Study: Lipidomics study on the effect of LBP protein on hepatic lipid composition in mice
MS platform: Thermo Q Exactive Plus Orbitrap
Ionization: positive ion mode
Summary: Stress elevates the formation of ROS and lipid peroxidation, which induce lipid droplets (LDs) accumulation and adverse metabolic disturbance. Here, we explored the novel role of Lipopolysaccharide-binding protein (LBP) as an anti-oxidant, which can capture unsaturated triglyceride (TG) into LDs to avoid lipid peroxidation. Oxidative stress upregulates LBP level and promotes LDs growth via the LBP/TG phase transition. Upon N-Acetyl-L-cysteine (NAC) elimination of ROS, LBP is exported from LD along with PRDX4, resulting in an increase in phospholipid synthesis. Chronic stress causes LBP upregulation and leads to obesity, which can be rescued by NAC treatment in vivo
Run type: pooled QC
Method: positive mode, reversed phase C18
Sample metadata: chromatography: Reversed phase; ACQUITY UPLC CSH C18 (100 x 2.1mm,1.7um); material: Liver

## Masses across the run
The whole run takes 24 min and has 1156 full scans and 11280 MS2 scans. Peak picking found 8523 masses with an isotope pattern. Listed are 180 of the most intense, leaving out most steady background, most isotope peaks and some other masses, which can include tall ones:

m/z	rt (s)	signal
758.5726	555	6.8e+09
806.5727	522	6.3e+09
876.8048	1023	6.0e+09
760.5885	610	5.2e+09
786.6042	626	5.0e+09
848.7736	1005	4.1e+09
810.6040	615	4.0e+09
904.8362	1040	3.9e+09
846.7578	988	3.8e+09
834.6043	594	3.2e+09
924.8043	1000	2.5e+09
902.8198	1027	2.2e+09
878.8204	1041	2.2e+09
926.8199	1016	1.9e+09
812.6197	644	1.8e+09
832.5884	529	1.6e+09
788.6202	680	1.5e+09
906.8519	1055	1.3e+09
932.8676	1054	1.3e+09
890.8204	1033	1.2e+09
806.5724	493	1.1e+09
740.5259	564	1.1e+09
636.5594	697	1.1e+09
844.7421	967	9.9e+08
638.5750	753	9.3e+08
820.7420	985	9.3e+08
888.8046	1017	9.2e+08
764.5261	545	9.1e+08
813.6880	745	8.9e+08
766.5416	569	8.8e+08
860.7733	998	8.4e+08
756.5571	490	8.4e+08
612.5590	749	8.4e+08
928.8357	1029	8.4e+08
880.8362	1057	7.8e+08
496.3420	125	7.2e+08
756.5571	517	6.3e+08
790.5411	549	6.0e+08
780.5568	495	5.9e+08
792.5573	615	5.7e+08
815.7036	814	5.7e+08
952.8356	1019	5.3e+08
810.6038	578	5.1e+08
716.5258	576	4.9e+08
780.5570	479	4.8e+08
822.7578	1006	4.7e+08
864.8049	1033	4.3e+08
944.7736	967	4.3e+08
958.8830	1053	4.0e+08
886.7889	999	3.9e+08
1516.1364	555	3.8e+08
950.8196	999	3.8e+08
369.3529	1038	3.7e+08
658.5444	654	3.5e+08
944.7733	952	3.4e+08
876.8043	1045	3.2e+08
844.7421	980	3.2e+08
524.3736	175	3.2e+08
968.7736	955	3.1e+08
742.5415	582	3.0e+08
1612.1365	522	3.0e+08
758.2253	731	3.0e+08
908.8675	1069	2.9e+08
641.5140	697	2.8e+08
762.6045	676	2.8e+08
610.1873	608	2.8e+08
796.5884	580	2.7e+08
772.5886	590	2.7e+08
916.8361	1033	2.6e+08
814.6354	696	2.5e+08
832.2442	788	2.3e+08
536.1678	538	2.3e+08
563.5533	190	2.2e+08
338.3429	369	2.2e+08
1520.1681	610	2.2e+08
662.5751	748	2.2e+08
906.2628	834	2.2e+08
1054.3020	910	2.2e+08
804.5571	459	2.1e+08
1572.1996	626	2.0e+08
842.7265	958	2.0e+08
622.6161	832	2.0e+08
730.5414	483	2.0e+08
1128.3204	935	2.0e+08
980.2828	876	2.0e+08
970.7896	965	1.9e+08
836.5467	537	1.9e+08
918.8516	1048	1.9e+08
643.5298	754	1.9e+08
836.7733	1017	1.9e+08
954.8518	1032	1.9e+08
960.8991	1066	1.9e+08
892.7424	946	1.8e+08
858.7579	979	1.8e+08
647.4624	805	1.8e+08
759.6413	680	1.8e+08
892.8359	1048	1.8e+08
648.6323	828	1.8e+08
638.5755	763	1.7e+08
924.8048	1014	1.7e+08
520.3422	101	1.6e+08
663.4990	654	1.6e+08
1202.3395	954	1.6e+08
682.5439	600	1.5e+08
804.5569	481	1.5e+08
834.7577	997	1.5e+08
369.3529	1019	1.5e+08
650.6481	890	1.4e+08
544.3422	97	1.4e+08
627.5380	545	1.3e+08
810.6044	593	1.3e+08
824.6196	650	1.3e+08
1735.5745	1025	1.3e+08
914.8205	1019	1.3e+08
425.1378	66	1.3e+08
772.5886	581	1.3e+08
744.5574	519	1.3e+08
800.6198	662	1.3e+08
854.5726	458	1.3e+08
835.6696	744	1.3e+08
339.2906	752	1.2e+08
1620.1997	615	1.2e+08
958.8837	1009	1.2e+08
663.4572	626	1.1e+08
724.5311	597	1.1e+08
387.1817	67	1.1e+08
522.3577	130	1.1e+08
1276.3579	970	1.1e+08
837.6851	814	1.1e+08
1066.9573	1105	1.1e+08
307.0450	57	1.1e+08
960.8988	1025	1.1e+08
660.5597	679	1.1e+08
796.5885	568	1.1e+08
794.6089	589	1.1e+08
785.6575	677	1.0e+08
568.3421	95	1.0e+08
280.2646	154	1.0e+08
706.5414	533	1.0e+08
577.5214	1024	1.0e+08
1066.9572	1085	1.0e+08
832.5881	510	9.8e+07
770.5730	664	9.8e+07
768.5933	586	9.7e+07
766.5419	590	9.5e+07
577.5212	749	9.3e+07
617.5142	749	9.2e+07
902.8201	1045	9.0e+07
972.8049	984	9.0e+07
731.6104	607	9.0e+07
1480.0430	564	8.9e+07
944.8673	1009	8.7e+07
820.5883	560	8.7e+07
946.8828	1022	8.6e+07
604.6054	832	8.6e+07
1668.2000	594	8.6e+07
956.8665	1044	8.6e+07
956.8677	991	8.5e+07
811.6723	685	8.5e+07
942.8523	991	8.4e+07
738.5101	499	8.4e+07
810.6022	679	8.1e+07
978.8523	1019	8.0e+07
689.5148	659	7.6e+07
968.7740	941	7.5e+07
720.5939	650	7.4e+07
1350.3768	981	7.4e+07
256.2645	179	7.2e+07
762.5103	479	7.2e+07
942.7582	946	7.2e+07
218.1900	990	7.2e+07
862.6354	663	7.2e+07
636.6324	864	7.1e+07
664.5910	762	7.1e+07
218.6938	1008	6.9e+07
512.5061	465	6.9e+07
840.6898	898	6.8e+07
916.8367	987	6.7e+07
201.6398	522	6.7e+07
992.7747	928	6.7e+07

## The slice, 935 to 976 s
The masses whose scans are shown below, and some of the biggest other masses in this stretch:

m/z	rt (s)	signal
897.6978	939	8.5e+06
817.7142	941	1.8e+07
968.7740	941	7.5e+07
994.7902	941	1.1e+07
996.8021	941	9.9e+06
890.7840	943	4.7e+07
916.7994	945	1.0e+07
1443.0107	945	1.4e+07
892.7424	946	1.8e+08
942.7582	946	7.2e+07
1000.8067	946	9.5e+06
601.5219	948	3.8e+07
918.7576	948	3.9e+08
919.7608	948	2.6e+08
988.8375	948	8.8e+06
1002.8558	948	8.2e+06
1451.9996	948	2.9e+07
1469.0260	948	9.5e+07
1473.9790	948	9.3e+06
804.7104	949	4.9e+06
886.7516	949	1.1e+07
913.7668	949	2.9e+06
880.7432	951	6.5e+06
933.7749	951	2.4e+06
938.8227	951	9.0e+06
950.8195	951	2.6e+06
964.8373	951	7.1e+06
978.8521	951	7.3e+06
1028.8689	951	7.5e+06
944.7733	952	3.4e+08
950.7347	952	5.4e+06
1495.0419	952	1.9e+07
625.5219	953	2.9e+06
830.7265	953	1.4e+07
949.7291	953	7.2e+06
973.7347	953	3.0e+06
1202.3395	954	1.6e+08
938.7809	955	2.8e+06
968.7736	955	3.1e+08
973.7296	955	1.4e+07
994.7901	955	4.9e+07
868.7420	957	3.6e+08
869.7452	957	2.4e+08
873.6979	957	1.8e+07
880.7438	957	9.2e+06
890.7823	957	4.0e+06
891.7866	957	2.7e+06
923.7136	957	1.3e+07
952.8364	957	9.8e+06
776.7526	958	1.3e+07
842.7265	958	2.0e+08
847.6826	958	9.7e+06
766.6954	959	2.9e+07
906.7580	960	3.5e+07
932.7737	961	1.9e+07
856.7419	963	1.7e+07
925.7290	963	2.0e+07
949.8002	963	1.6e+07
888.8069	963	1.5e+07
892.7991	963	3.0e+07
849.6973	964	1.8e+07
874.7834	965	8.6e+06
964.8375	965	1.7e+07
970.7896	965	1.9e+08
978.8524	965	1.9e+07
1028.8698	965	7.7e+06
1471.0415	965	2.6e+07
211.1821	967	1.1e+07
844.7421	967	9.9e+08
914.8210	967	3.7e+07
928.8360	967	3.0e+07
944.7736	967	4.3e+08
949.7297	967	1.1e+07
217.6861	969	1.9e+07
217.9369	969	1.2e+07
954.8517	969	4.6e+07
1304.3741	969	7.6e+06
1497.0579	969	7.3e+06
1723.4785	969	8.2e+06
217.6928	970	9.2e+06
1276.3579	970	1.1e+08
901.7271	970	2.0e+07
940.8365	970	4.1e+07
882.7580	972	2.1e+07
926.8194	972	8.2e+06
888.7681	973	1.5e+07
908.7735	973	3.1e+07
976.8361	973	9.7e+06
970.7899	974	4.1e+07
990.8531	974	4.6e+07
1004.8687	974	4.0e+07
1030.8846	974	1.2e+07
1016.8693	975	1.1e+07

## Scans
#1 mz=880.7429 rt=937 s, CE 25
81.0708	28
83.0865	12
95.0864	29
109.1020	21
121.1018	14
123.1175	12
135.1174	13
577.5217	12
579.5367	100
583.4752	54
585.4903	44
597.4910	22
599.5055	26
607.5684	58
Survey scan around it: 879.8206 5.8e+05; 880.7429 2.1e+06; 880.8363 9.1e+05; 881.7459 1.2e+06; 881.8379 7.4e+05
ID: Lipid: TG 53:7 (C56H94O6, [M+NH4]+).
Assigned peaks: 81.0708 = C6H9+; 83.0865 = C6H11+; 95.0864 = C7H11+; 109.1020 = C8H13+; 123.1175 = C9H15+; 135.1174 = C10H15+; 577.5217 = C37H69O4+; 583.4752 = C38H63O4+; 585.4903 = C38H65O4+; 597.4910 = C39H65O4+

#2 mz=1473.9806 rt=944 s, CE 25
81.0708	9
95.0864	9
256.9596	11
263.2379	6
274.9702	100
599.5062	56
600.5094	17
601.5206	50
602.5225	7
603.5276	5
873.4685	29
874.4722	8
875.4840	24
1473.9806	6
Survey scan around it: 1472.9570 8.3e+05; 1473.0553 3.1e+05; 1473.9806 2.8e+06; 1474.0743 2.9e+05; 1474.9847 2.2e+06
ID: Probably CL 72:7, C81H144O17P2, as [M+Na]+. Some main peaks are unassigned, so the spectrum may be mixed.

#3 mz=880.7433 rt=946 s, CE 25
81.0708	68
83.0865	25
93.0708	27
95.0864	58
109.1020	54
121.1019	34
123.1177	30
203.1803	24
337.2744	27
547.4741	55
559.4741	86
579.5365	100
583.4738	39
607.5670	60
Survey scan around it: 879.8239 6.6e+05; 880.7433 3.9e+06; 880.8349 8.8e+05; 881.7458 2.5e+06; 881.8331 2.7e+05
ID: [M+NH4]+ of TG 53:7, C56H94O6 (rule-based lipid annotation).
Assigned peaks: 81.0708 = C6H9+; 83.0865 = C6H11+; 93.0708 = C7H9+; 95.0864 = C7H11+; 109.1020 = C8H13+; 123.1177 = C9H15+; 203.1803 = C15H23+

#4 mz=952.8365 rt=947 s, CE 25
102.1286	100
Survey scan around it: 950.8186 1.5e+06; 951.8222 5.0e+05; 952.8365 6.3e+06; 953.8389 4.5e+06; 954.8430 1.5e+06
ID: Ion formula C61H110NO6+; adduct and structure open.

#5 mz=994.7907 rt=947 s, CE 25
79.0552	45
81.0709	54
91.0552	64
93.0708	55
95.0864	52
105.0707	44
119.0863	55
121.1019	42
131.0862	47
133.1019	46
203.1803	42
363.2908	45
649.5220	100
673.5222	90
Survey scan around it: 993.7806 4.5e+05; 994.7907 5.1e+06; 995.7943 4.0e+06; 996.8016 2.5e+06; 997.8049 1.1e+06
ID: Level 3: TG 62:13 | C65H100O6 | [M+NH4]+. Only the total of carbons and double bonds is known.
Assigned peaks: 79.0552 = C6H7+; 81.0709 = C6H9+; 91.0552 = C7H7+; 93.0708 = C7H9+; 95.0864 = C7H11+; 105.0707 = C8H9+; 119.0863 = C9H11+; 131.0862 = C10H11+; 133.1019 = C10H13+; 203.1803 = C15H23+; 649.5220 = C43H69O4+; 673.5222 = C45H69O4+

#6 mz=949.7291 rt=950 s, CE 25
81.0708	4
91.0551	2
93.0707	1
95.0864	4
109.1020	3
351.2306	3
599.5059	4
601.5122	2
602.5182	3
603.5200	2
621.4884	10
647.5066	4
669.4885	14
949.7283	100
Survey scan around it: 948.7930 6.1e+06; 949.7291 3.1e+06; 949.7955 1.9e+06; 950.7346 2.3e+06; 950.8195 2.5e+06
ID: Likely formula C61H98O6 ([M+Na]+, ion C61H98NaO6+). Class: Glycerolipids.
Assigned peaks: 81.0708 = C6H9+; 91.0551 = C7H7+; 93.0707 = C7H9+; 95.0864 = C7H11+; 109.1020 = C8H13+; 603.5200 = C42H67O2+; 621.4884 = C39H66NaO4+; 669.4885 = C43H66NaO4+; 949.7283 = precursor

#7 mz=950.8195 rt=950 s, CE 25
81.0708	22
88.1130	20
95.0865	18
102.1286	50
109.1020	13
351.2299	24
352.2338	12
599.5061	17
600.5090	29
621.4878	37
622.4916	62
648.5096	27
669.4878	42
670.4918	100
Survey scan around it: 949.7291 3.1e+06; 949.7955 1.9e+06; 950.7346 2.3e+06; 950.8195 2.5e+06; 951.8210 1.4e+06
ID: Best ion formula, uncertain: C59H109NNaO6+. This ion alone may not settle the call.

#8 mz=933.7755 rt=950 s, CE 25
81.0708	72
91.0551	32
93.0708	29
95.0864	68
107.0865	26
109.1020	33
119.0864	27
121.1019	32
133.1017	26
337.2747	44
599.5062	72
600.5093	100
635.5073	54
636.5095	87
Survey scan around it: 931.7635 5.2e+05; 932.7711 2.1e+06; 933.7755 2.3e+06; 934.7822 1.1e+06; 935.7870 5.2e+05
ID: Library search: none. No confident formula. Low-mass fragments fit 133.1017 C10H13+, 119.0864 C9H11+, 109.1020 C8H13+, 107.0865 C8H11+, 95.0864 C7H11+, 93.0708 C7H9+, 91.0551 C7H7+, 81.0708 C6H9+. Often a marker: 91.0551 (benzyl or tropylium); isomers are possible.

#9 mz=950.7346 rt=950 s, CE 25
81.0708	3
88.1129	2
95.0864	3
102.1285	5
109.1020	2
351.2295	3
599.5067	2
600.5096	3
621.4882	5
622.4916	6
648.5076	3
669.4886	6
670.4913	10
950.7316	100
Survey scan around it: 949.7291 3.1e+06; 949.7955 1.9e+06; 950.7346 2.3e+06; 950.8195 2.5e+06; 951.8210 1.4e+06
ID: Ion formula C61H98NaO6+; adduct and structure open. The selected precursor is its M+1 isotope peak. The spectrum may be mixed.

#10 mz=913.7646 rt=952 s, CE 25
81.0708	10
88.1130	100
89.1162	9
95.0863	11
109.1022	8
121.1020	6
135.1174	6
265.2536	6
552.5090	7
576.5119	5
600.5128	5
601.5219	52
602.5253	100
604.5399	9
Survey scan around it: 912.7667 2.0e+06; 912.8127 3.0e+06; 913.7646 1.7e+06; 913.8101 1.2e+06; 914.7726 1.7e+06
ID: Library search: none. No confident formula. Low-mass fragments fit 135.1174 C10H15+, 109.1022 C8H13+, 95.0863 C7H11+, 88.1130 C5H14N+, 81.0708 C6H9+.

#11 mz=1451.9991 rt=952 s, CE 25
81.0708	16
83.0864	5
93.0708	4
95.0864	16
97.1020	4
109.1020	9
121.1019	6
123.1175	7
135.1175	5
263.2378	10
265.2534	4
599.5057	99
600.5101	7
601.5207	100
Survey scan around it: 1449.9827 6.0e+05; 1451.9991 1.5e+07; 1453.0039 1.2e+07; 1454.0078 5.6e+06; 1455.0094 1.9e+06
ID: Comes out with scan 2, and the two masses fit one molecule, C81H144O17P2, as [M+Na]+ there and [M+H]+ here. That would make the ion C81H145O17P2+.

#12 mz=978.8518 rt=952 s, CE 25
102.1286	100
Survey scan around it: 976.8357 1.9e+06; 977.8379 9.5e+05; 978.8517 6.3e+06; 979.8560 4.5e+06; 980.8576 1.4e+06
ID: Best ion formula, uncertain: C63H112NO6+.

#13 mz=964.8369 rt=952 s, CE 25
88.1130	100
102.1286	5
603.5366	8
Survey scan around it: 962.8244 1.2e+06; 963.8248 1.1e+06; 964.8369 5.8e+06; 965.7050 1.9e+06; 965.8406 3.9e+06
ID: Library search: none. No confident formula. Low-mass fragments fit 102.1286 C6H16N+, 88.1130 C5H14N+.

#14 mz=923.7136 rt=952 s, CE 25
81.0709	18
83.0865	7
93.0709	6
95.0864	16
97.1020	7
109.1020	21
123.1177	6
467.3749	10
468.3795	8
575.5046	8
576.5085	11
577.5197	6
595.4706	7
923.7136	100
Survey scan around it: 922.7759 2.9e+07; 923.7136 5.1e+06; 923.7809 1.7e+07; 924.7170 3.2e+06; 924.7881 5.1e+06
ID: Likely formula C59H96O6 ([M+Na]+, ion C59H96NaO6+). Class: Glycerolipids. A better scan would help confirm this. The spectrum may be mixed.
Assigned peaks: 81.0709 = C6H9+; 83.0865 = C6H11+; 93.0709 = C7H9+; 95.0864 = C7H11+; 97.1020 = C7H13+; 109.1020 = C8H13+; 123.1177 = C9H15+; 467.3749 = C26H52NaO5+; 468.3795 = C35H48+•; 575.5046 = C35H68NaO4+; 577.5197 = C35H70NaO4+; 923.7136 = precursor

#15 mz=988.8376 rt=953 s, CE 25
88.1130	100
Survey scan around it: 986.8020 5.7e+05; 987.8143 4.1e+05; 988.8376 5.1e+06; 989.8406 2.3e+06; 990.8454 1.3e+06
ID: Best ion formula, uncertain: C64H110NO6+. A better scan would help confirm this.

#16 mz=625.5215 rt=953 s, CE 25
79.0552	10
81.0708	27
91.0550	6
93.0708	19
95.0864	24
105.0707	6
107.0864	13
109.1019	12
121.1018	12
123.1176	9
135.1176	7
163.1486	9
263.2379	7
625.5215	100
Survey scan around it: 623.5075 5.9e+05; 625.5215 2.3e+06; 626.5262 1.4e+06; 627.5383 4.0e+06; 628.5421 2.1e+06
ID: Ion formula C41H69O4+; adduct and structure open. Class: Glycerolipids.
Assigned peaks: 79.0552 = C6H7+; 81.0708 = C6H9+; 91.0550 = C7H7+; 93.0708 = C7H9+; 95.0864 = C7H11+; 105.0707 = C8H9+; 107.0864 = C8H11+; 109.1019 = C8H13+; 123.1176 = C9H15+; 135.1176 = C10H15+; 163.1486 = C12H19+; 625.5215 = precursor

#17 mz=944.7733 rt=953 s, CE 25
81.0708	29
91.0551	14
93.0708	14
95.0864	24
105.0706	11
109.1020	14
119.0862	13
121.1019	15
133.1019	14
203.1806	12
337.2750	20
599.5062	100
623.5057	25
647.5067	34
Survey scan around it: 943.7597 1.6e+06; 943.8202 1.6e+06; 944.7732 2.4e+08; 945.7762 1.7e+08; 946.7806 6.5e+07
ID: Appears at about the same time as scan 6, and the two masses fit one molecule, C61H98O6, as [M+Na]+ there and [M+NH4]+ here. [M+NH4]+ of TG 58:10, C61H98O6 (rule-based lipid annotation). Only the total of carbons and double bonds is known.
Assigned peaks: 81.0708 = C6H9+; 91.0551 = C7H7+; 93.0708 = C7H9+; 95.0864 = C7H11+; 105.0706 = C8H9+; 109.1020 = C8H13+; 119.0862 = C9H11+; 133.1019 = C10H13+; 203.1806 = C15H23+; 599.5062 = C39H67O4+; 647.5067 = C43H67O4+

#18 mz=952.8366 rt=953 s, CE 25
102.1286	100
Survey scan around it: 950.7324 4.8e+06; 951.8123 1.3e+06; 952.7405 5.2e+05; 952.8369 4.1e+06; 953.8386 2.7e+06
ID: Best ion formula, uncertain: C61H110NO6+.

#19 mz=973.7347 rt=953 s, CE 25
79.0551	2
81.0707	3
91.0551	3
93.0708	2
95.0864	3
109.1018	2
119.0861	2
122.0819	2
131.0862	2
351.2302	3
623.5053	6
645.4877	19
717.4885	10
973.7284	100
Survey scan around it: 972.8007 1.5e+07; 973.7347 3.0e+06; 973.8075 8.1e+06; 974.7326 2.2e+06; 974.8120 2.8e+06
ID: Ion formula C63H98NaO6+; adduct and structure open. Class: Glycerolipids. The spectrum may be mixed.
Assigned peaks: 79.0551 = C6H7+; 81.0707 = C6H9+; 91.0551 = C7H7+; 93.0708 = C7H9+; 95.0864 = C7H11+; 109.1018 = C8H13+; 119.0861 = C9H11+; 131.0862 = C10H11+; 623.5053 = C39H68NaO4+; 717.4885 = C47H66NaO4+; 973.7284 = precursor

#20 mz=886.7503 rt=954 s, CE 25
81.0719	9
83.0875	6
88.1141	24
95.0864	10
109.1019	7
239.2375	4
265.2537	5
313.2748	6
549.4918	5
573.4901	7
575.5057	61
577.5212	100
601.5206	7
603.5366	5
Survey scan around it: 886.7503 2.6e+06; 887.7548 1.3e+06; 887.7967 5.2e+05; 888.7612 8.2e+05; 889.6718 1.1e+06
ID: Best ion formula, uncertain: C55H100NO7+.

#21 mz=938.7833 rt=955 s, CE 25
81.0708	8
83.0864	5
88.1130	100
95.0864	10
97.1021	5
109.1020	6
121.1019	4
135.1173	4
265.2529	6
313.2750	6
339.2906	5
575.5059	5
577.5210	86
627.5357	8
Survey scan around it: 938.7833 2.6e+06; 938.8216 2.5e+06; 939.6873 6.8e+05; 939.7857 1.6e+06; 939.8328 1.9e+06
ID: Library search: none. No confident formula. Low-mass fragments fit 109.1020 C8H13+, 95.0864 C7H11+, 88.1130 C5H14N+, 83.0864 C6H11+, 81.0708 C6H9+.

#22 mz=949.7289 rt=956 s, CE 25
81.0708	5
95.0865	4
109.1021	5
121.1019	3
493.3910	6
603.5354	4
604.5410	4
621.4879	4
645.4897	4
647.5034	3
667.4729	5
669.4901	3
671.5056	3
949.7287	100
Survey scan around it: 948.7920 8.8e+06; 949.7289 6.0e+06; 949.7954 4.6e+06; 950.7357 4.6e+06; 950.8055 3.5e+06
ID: Appears at about the same time as scan 17, and together they fit one molecule, C61H98O6, as [M+NH4]+ there and [M+Na]+ here. That would make the ion C61H98NaO6+.
Assigned peaks: 81.0708 = C6H9+; 95.0865 = C7H11+; 109.1021 = C8H13+; 603.5354 = C37H72NaO4+; 621.4879 = C39H66NaO4+; 645.4897 = C41H66NaO4+; 667.4729 = C43H64NaO4+; 669.4901 = C43H66NaO4+; 671.5056 = C43H68NaO4+; 949.7287 = precursor

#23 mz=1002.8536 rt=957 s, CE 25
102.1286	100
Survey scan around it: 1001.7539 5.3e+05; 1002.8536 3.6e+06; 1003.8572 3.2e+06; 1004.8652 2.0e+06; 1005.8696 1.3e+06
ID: Ion formula C65H112NO6+; adduct and structure open. Class: Glycerolipids. A better scan would help confirm this.

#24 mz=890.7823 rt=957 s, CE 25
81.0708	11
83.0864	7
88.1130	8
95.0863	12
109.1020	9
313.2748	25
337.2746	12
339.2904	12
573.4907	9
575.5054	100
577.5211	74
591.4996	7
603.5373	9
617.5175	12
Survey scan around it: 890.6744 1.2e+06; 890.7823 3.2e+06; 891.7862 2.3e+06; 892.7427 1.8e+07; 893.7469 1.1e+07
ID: Ion formula C55H104NO7+; adduct and structure open.

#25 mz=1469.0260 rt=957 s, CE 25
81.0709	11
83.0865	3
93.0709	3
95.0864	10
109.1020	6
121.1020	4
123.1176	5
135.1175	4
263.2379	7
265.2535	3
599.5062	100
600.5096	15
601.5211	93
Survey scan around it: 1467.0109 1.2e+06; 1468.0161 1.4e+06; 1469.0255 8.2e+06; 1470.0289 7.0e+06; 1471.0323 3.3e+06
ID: This mass peaks at the same time as that of scan 2, and the two masses fit one molecule, C81H144O17P2, as [M+Na]+ there and [M+NH4]+ here. That would make the ion C81H148NO17P2+.

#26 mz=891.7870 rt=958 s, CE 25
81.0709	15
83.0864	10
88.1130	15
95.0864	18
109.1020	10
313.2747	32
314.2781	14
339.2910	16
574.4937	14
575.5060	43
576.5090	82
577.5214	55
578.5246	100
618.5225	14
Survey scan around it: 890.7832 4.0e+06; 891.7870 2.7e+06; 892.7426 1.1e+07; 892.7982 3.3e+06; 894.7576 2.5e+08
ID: Ion formula C55H104NO7+; adduct and structure open. The selected precursor is its M+1 isotope peak.

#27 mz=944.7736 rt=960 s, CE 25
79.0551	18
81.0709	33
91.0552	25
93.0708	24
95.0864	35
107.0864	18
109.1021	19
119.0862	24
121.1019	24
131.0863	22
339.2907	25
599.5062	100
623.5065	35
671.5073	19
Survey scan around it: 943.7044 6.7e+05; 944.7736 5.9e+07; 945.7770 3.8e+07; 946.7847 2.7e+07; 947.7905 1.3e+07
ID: Appears at about the same time as scan 6, and together they fit one molecule, C61H98O6, as [M+Na]+ there and [M+NH4]+ here. Lipid: TG 58:10 (C61H98O6, [M+NH4]+).
Assigned peaks: 79.0551 = C6H7+; 81.0709 = C6H9+; 91.0552 = C7H7+; 93.0708 = C7H9+; 95.0864 = C7H11+; 107.0864 = C8H11+; 109.1021 = C8H13+; 119.0862 = C9H11+; 131.0863 = C10H11+; 599.5062 = C39H67O4+; 623.5065 = C41H67O4+; 671.5073 = C45H67O4+

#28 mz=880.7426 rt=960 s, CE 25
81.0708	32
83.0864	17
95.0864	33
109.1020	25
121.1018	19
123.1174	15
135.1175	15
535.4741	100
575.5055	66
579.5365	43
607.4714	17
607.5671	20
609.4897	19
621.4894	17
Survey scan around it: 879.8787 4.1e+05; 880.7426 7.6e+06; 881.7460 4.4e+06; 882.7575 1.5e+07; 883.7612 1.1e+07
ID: triacylglycerol; TG 53:7; C56H94O6; [M+NH4]+. Sum composition; the individual chains are not resolved.
Assigned peaks: 81.0708 = C6H9+; 83.0864 = C6H11+; 95.0864 = C7H11+; 109.1020 = C8H13+; 123.1174 = C9H15+; 135.1175 = C10H15+

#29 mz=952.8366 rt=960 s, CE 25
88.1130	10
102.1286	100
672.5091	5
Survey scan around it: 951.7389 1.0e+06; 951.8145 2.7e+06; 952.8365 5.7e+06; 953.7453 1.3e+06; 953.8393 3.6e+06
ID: Ion formula C61H110NO6+; adduct and structure open.

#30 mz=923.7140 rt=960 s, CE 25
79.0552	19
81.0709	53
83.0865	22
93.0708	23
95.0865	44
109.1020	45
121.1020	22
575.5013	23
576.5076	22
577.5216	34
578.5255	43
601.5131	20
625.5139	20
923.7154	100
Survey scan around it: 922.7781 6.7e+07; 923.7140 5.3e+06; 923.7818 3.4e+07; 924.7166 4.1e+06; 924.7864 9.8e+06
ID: Likely formula C59H96O6 ([M+Na]+, ion C59H96NaO6+). Class: Glycerolipids. A better scan would help confirm this. The spectrum may be mixed.
Assigned peaks: 79.0552 = C6H7+; 81.0709 = C6H9+; 83.0865 = C6H11+; 93.0708 = C7H9+; 95.0865 = C7H11+; 109.1020 = C8H13+; 923.7154 = precursor

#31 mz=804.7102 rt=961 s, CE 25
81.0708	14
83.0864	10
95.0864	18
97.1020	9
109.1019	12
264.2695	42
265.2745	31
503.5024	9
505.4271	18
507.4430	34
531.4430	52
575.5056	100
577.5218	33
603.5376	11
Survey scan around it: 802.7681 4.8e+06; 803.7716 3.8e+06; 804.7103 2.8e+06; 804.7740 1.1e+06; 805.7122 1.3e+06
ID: Lipid: TG 47:3 (C50H90O6, [M+NH4]+).
Assigned peaks: 81.0708 = C6H9+; 83.0864 = C6H11+; 95.0864 = C7H11+; 97.1020 = C7H13+; 109.1019 = C8H13+; 507.4430 = C32H59O4+; 531.4430 = C34H59O4+; 577.5218 = C37H69O4+; 603.5376 = C39H71O4+

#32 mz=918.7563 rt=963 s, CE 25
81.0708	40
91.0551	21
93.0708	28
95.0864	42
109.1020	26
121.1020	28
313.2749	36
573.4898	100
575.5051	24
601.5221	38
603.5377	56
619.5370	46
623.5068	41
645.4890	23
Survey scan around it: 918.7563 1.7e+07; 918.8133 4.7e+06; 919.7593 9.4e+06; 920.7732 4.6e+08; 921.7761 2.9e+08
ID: Best ion formula, uncertain: C59H100NO6+. Class: Glycerolipids.
Assigned peaks: 81.0708 = C6H9+; 91.0551 = C7H7+; 93.0708 = C7H9+; 95.0864 = C7H11+; 109.1020 = C8H13+; 601.5221 = C39H69O4+; 603.5377 = C39H71O4+; 623.5068 = C41H67O4+

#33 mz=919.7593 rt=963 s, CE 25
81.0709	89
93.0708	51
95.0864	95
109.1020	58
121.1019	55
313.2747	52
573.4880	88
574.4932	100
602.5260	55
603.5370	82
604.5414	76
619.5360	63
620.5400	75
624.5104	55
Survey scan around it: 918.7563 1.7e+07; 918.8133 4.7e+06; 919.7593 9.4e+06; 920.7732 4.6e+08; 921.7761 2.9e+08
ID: Best ion formula, uncertain: C59H100NO6+. The selected precursor is its M+1 isotope peak.

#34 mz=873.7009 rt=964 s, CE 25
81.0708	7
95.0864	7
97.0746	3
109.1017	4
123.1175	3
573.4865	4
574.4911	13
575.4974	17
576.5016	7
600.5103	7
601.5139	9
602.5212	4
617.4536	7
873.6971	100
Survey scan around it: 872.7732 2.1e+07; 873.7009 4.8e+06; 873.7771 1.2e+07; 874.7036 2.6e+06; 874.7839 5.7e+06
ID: Ion formula C55H94NaO6+; adduct and structure open. A better scan would help confirm this. The spectrum may be mixed.

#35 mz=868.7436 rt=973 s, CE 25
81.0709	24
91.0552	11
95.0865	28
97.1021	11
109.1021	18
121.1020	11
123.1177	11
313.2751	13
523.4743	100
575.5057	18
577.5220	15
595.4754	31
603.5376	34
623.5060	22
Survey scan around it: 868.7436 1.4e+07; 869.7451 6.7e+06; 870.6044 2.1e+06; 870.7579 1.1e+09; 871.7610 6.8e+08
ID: triacylglycerol; TG 52:6; C55H94O6; [M+NH4]+.
Assigned peaks: 81.0709 = C6H9+; 91.0552 = C7H7+; 95.0865 = C7H11+; 97.1021 = C7H13+; 109.1021 = C8H13+; 123.1177 = C9H15+; 313.2751 = C19H37O3+; 523.4743 = C33H63O4+; 577.5220 = C37H69O4+; 595.4754 = C39H63O4+; 603.5376 = C39H71O4+; 623.5060 = C41H67O4+

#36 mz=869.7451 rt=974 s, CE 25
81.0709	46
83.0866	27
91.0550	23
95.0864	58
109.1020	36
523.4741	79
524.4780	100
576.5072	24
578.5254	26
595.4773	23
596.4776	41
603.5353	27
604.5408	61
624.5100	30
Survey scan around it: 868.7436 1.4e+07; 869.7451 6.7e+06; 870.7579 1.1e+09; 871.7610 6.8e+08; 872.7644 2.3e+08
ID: Best ion formula, uncertain: C55H98NO6+. Class: Glycerolipids. The selected precursor is its M+1 isotope peak.

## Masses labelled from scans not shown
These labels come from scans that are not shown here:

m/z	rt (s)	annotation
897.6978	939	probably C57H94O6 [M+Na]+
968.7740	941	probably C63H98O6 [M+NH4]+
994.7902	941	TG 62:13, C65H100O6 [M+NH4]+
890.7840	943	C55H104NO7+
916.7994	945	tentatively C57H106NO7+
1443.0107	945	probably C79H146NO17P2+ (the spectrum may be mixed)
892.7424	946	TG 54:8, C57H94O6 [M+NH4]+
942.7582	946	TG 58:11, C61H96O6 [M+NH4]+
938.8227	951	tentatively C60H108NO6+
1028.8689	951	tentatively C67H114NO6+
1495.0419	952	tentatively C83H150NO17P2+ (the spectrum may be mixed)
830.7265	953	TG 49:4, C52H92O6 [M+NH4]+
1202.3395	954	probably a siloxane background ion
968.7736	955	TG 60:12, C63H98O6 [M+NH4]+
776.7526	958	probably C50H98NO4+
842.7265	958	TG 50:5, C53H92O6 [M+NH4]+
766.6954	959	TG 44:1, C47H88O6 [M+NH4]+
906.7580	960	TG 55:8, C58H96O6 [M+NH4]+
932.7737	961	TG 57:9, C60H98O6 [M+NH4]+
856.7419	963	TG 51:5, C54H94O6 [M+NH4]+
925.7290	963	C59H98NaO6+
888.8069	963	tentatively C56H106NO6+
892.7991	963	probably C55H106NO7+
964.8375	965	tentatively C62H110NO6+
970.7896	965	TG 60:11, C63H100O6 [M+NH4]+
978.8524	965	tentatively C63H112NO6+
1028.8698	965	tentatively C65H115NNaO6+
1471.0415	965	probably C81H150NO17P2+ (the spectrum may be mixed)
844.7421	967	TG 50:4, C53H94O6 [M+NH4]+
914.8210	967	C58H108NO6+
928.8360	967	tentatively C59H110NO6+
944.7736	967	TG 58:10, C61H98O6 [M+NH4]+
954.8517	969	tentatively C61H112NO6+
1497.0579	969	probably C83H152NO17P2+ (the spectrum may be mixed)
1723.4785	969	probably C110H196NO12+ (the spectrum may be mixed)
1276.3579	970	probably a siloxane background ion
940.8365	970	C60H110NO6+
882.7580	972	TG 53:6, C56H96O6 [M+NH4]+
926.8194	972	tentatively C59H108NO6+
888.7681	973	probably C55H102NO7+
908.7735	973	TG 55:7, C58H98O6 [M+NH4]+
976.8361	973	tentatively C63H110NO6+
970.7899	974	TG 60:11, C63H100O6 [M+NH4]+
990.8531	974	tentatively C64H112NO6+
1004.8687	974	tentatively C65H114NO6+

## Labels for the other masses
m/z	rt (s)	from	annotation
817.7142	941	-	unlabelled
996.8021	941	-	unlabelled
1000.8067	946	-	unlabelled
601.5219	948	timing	probably an in-source fragment of the molecule that gives 918.7576 (tentatively C59H100NO6+)
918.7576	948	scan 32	tentatively C59H100NO6+
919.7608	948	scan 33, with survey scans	probably an isotope peak of 918.7576
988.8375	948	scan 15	tentatively C64H110NO6+
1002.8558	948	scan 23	probably C65H112NO6+
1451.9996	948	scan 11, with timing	probably [M+H]+ of the molecule that gives 1473.9790 (likely CL 72:7)
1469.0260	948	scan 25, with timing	probably [M+NH4]+ of the molecule that gives 1473.9790 (likely CL 72:7)
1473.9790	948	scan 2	likely CL 72:7, C81H144O17P2 [M+Na]+ (the spectrum may be mixed)
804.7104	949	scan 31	TG 47:3, C50H90O6 [M+NH4]+
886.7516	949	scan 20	tentatively C55H100NO7+
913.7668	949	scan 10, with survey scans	probably an isotope peak of 912.7632
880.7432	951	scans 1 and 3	TG 53:7, C56H94O6 [M+NH4]+
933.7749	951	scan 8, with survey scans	probably an isotope peak of 932.7721
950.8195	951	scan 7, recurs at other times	tentatively C59H109NNaO6+ (perhaps background, or a peak's tail)
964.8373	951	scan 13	unlabelled
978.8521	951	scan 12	tentatively C63H112NO6+
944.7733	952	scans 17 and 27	TG 58:10, C61H98O6 [M+NH4]+
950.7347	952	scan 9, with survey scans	probably an isotope peak of 949.7291
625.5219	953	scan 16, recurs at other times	C41H69O4+ (perhaps background, or a peak's tail)
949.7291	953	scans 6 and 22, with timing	probably [M+Na]+ of the molecule that gives 944.7733 (TG 58:10)
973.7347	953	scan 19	C63H98NaO6+ (the spectrum may be mixed)
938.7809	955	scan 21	unlabelled
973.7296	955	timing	probably [M+Na]+ of the molecule that gives 968.7736 (TG 60:12)
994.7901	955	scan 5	TG 62:13, C65H100O6 [M+NH4]+
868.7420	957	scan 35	TG 52:6, C55H94O6 [M+NH4]+
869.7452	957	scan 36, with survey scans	probably an isotope peak of 868.7420
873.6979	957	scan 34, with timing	probably [M+Na]+ of the molecule that gives 868.7420 (TG 52:6)
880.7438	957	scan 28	TG 53:7, C56H94O6 [M+NH4]+
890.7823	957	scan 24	probably C55H104NO7+
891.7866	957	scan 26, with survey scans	probably an isotope peak of 890.7823
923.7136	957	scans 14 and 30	probably C59H96O6 [M+Na]+ (the spectrum may be mixed)
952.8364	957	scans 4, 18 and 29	C61H110NO6+
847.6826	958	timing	probably [M+Na]+ of the molecule that gives 842.7265 (TG 50:5)
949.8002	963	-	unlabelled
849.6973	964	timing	probably [M+Na]+ of the molecule that gives 844.7421 (TG 50:4)
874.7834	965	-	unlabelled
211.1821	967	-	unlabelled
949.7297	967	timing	probably [M+Na]+ of the molecule that gives 944.7736 (TG 58:10)
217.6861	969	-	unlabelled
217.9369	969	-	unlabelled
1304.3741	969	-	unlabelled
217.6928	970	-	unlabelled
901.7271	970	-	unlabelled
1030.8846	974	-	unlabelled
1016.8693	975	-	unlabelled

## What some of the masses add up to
- At 948 s, 3 masses probably come from one molecule, likely CL 72:7 (C81H144O17P2): 1473.9790 [M+Na]+, 1451.9996 [M+H]+ and 1469.0260 [M+NH4]+.
- At 952 s, 2 masses probably come from one molecule, TG 58:10 (C61H98O6): 944.7733 [M+NH4]+ and 949.7291 [M+Na]+.
- At 955 s, 2 masses probably come from one molecule, TG 60:12 (C63H98O6): 968.7736 [M+NH4]+ and 973.7296 [M+Na]+.
- At 957 s, 2 masses probably come from one molecule, TG 52:6 (C55H94O6): 868.7420 [M+NH4]+ and 873.6979 [M+Na]+.
- At 958 s, 2 masses probably come from one molecule, TG 50:5 (C53H92O6): 842.7265 [M+NH4]+ and 847.6826 [M+Na]+.
- At 967 s, 2 masses probably come from one molecule, TG 50:4 (C53H94O6): 844.7421 [M+NH4]+ and 849.6973 [M+Na]+.
- At 967 s, 2 masses probably come from one molecule, TG 58:10 (C61H98O6): 944.7736 [M+NH4]+ and 949.7297 [M+Na]+.